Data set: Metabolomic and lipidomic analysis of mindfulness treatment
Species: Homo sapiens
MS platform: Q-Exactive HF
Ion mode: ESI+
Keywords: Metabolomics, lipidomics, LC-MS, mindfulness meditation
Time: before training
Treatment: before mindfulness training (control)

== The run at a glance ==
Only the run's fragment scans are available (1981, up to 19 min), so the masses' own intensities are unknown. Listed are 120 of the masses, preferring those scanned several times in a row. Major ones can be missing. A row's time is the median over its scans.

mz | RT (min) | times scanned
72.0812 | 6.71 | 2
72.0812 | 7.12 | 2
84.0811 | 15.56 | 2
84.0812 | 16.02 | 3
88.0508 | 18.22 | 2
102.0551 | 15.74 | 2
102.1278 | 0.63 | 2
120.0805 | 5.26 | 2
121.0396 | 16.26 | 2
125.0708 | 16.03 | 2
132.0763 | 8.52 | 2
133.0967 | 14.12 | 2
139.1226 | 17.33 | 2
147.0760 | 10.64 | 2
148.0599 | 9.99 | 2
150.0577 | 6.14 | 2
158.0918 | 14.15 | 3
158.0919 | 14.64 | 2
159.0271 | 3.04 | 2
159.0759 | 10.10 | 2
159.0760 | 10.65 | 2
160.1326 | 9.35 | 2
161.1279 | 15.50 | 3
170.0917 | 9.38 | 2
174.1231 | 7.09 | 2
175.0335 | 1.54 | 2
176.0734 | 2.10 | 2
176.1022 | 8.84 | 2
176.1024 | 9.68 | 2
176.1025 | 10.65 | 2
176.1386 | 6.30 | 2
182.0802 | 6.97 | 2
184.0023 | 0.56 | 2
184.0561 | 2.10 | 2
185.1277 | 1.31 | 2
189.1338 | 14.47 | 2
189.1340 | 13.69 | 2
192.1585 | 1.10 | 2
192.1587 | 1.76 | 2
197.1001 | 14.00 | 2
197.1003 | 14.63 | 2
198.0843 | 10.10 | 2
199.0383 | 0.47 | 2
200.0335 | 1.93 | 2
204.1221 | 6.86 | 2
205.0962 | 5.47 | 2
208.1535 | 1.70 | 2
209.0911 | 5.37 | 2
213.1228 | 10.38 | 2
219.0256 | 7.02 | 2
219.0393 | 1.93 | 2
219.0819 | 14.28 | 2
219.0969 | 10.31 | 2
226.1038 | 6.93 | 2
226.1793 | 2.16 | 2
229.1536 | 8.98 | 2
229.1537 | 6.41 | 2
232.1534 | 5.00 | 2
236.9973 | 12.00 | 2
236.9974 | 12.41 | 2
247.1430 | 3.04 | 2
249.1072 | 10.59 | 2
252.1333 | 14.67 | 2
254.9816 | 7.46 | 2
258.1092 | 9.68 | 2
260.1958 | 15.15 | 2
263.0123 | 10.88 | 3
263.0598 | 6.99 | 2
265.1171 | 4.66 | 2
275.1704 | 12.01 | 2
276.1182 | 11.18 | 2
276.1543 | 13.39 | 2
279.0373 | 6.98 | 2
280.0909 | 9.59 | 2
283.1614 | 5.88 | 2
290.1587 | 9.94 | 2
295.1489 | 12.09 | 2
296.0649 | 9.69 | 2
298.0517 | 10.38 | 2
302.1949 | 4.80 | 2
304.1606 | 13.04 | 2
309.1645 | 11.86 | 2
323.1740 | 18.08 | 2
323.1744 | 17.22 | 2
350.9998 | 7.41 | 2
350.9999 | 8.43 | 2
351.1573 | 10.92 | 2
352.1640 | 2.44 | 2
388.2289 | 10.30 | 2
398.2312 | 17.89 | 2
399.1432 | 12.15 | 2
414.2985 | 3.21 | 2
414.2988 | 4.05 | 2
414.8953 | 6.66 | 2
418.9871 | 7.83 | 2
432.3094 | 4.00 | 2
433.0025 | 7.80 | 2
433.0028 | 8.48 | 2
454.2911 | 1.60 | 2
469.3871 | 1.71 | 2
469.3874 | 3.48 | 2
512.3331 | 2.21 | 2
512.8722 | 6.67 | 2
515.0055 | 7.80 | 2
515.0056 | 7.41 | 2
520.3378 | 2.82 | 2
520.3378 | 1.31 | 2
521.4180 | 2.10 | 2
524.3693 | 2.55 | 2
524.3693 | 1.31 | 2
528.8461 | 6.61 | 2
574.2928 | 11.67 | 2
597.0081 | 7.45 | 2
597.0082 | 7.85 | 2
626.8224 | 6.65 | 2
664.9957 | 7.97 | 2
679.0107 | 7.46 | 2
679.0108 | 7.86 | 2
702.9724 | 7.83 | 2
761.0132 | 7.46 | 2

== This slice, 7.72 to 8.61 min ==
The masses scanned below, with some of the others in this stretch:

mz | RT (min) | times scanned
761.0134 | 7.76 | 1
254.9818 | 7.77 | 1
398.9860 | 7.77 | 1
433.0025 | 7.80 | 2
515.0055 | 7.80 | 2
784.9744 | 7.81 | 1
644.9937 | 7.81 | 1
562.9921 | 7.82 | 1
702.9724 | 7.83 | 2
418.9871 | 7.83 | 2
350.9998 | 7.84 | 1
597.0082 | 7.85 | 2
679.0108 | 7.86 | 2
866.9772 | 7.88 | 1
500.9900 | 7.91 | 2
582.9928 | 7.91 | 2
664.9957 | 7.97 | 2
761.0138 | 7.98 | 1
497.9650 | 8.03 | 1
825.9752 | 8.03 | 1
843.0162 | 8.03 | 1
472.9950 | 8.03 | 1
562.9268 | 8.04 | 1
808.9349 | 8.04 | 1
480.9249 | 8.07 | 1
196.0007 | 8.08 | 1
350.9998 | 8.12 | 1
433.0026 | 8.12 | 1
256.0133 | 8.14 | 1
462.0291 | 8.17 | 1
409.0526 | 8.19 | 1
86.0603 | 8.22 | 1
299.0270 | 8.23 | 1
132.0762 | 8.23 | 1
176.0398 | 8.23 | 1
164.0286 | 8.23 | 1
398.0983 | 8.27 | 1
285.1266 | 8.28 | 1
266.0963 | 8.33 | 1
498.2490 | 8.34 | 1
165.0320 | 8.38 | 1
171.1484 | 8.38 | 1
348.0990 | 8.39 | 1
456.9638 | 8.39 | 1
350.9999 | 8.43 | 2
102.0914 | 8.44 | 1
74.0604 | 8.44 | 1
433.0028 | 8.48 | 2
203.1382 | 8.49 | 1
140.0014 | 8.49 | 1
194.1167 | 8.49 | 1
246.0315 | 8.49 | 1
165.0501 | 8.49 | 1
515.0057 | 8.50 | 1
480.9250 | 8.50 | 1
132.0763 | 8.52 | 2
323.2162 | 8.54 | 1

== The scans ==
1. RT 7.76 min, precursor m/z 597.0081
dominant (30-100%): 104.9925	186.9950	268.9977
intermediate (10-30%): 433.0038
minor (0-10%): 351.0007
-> Reads as salt cluster ion (C14H21O14Na8+). Estimated probability 0.87.

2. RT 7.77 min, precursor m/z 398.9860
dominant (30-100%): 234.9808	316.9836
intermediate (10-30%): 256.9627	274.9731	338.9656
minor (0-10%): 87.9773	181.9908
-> Likely inorganic or metal-containing ion. Estimated probability 0.80.

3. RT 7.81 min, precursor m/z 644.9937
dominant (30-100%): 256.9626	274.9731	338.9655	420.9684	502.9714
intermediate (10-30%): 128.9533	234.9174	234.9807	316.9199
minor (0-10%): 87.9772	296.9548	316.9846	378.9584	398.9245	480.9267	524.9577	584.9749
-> Likely inorganic or metal-containing ion. Estimated probability 0.80.

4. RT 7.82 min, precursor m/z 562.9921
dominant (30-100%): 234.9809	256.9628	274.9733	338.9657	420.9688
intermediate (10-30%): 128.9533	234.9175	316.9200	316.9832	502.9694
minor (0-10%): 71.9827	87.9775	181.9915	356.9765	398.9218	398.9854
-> Likely inorganic or metal-containing ion. Estimated probability 0.80.

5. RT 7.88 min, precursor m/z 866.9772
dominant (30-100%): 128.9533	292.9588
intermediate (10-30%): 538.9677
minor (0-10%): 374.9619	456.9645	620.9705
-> Reads as salt cluster ion (C16H26N2O23Na11+). Estimated probability 0.75.

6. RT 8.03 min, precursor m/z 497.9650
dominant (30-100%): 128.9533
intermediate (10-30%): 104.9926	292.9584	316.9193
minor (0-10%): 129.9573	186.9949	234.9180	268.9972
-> Likely inorganic or metal-containing ion. Estimated probability 0.80.

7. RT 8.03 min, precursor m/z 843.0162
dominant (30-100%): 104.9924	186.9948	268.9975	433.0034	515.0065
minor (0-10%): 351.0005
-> Reads as salt cluster ion (C20H30O20Na11+). Estimated probability 0.67.

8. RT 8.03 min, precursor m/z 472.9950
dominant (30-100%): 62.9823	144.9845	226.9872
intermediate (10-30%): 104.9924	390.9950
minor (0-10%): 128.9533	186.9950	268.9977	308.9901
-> Likely inorganic or metal-containing ion. Estimated probability 0.80.

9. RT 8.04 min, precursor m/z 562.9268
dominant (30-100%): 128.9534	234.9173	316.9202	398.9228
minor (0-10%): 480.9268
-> Likely inorganic or metal-containing ion. Estimated probability 0.80.

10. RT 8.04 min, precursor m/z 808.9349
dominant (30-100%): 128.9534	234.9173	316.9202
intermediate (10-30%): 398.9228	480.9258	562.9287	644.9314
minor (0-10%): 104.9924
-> Reads as salt cluster ion (C16H27O20PNa7K2+). Estimated probability 0.66.

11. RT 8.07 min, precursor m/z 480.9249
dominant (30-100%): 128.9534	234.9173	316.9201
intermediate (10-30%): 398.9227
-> Likely inorganic or metal-containing ion. Estimated probability 0.80.

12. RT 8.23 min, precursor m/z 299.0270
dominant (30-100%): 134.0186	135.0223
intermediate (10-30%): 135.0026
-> Tentative formulas, best first: C17H12ClOS+ 0.08. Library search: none.

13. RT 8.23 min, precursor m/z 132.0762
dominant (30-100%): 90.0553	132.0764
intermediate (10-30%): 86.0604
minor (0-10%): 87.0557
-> [M+H]+ of C4H9N3O2, probably Creatine, CN(CC(=O)O)C(=N)N. Estimated probability 0.87. Likely class: Carboxylic acids and derivatives.
Fragment ions:
m/z 132.0764 C4H10N3O2+ precursor
m/z 90.0553 C3H8NO2+
m/z 87.0557 C3H7N2O+
Chance of each structure for C4H9N3O2 [M+H]+:
Creatine, CN(CC(=O)O)C(=N)N 87%
not listed 13%

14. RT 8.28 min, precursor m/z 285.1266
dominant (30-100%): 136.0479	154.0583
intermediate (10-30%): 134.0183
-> Elutes with scan 13, and the two masses fit one molecule, C4H9N3O2, as [M+H]+ there and [2M+Na]+ here. [2M+Na]+ of C4H9N3O2, probably Creatine, CN(CC(=O)O)C(=N)N. Estimated probability 0.81. Likely class: Carboxylic acids and derivatives. Another ion of the same compound would help confirm this.
Fragment ions:
m/z 154.0583 C4H9N3NaO2+
m/z 136.0479 C4H7N3NaO+

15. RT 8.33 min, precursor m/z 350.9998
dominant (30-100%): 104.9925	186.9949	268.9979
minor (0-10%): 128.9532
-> Reads as salt cluster ion (C8H12O8Na5+). Estimated probability 0.88.

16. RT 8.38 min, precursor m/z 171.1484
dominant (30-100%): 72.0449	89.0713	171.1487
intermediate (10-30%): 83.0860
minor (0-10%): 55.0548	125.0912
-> Ion C9H19N2O+, likely [M+H]+ of C9H18N2O; structure open. Estimated probability 0.90.
Fragment ions:
m/z 171.1487 C9H19N2O+ precursor
m/z 89.0713 C3H9N2O+
m/z 83.0860 C6H11+
m/z 72.0449 C3H6NO+
m/z 55.0548 C4H7+
Chance of each structure for C9H18N2O [M+H]+:
3-Cyclohexyl-1,1-dimethylurea, CN(C)C(=O)NC1CCCCC1 28%
not listed 72%

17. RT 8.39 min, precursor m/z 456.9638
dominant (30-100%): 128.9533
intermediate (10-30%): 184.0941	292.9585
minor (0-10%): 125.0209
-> Likely inorganic or metal-containing ion. Estimated probability 0.65.

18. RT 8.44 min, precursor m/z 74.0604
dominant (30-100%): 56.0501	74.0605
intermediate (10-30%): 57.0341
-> Best ion formula, uncertain: C3H8NO+. Estimated probability 0.89.
Fragment ions:
m/z 74.0605 C3H8NO+ precursor
m/z 57.0341 C3H5O+
m/z 56.0501 C3H6N+
Chance of each structure for C3H7NO [M+H]+:
2-aminoprop-2-en-1-ol, C=C(N)CO 15%
N-Methylacetamide, CNC(C)=O 11%
Propanamide, CCC(N)=O 9%
3-aminoprop-2-en-1-ol, NC=CCO 8%
Aminoacetone, CC(=O)CN 7%
not listed 50%

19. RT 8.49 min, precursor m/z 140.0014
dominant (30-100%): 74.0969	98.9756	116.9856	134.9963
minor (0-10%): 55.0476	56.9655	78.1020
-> Likely inorganic or metal-containing ion. This scan alone may not settle the call. Estimated probability 0.78.

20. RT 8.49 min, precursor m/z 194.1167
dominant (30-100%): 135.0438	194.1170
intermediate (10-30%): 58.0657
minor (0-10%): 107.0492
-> Tentatively (4-carboxyphenyl)methyl-trimethylazanium, C[N+](C)(C)Cc1ccc(C(=O)O)cc1 (C11H16NO2, [M]+). Estimated probability 0.58.
Fragment ions:
m/z 194.1170 C11H16NO2+ precursor
m/z 135.0438 C8H7O2+
m/z 107.0492 C7H7O+
m/z 58.0657 C3H8N+
Chance of each structure for C11H16NO2 [M]+:
(4-carboxyphenyl)methyl-trimethylazanium, C[N+](C)(C)Cc1ccc(C(=O)O)cc1 58%
(3-carboxyphenyl)methyl-trimethylazanium, C[N+](C)(C)Cc1cccc(C(=O)O)c1 6%
not listed 36%

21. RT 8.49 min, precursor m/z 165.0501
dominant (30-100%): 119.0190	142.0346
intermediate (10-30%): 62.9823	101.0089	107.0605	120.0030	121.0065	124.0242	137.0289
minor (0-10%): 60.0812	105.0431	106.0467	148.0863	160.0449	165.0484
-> Reads as magnesium adduct ion (MgC6H9N2O2+). Estimated probability 0.94.

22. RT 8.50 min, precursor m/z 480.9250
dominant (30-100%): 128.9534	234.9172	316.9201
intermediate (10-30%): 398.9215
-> Likely inorganic or metal-containing ion. Estimated probability 0.80.

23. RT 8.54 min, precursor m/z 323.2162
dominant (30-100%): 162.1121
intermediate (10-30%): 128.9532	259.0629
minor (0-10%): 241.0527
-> The ion at 162.1121 would be the monomer if this is a proton-bound dimer. Small ions: 162.1121 C7H16NO3+. Tentative formulas, best first: C14H31N2O6+ 0.35. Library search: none.

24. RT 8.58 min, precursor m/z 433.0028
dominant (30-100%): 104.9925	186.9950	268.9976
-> Reads as salt cluster ion (C10H15O10Na6+). Estimated probability 0.87.

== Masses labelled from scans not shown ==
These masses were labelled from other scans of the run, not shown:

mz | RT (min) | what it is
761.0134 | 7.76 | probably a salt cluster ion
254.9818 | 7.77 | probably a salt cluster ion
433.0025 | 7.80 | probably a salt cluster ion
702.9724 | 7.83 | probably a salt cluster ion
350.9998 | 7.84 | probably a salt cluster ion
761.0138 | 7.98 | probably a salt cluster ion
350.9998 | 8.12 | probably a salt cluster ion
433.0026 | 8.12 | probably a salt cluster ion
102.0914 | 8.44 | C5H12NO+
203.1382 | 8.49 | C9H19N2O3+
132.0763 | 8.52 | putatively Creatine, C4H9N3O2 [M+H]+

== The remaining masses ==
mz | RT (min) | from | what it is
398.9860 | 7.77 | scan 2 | probably an inorganic or metal-containing ion
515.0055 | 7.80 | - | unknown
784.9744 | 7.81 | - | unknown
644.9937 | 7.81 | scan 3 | probably an inorganic or metal-containing ion
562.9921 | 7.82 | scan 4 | probably an inorganic or metal-containing ion
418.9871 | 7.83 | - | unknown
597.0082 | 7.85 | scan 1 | probably a salt cluster ion
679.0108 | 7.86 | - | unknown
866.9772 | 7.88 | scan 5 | probably a salt cluster ion
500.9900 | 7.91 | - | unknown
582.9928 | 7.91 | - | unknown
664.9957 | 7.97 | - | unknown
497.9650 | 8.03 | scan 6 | probably an inorganic or metal-containing ion
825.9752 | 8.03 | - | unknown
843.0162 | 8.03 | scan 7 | probably a salt cluster ion
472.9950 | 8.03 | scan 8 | probably an inorganic or metal-containing ion
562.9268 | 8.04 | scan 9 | probably an inorganic or metal-containing ion
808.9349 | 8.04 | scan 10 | probably a salt cluster ion
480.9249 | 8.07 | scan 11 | probably an inorganic or metal-containing ion
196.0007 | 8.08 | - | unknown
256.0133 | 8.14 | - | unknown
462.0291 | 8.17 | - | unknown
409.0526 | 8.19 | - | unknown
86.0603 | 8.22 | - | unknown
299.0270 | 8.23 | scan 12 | unknown
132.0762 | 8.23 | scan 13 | likely Creatine, C4H9N3O2 [M+H]+
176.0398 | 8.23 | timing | probably [M+2Na-H]+ of the molecule that gives 132.0762 (likely Creatine)
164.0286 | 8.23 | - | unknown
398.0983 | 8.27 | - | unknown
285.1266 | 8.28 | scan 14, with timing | probably [2M+Na]+ of the molecule that gives 132.0762 (likely Creatine)
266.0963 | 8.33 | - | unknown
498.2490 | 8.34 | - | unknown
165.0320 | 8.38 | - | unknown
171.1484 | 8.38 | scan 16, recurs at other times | probably C9H18N2O [M+H]+ (perhaps background, or a peak's tail)
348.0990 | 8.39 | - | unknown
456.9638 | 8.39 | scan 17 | probably an inorganic or metal-containing ion
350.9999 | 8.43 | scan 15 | probably a salt cluster ion
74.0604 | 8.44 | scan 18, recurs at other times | tentatively C3H8NO+ (perhaps background, or a peak's tail)
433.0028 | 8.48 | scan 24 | probably a salt cluster ion
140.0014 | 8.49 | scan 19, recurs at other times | probably an inorganic or metal-containing ion (perhaps background, or a peak's tail)
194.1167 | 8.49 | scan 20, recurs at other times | tentatively (4-carboxyphenyl)methyl-trimethylazanium, C11H16NO2 [M]+, usually a lab contaminant (perhaps background, or a peak's tail)
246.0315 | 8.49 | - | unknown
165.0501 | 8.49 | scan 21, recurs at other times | probably a magnesium adduct ion (perhaps background, or a peak's tail)
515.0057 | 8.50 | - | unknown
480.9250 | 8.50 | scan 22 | probably an inorganic or metal-containing ion
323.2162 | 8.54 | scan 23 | unknown

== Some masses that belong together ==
- At 8.23 min, 3 masses probably come from one molecule, likely Creatine (C4H9N3O2): 132.0762 [M+H]+, 176.0398 [M+2Na-H]+ and 285.1266 [2M+Na]+.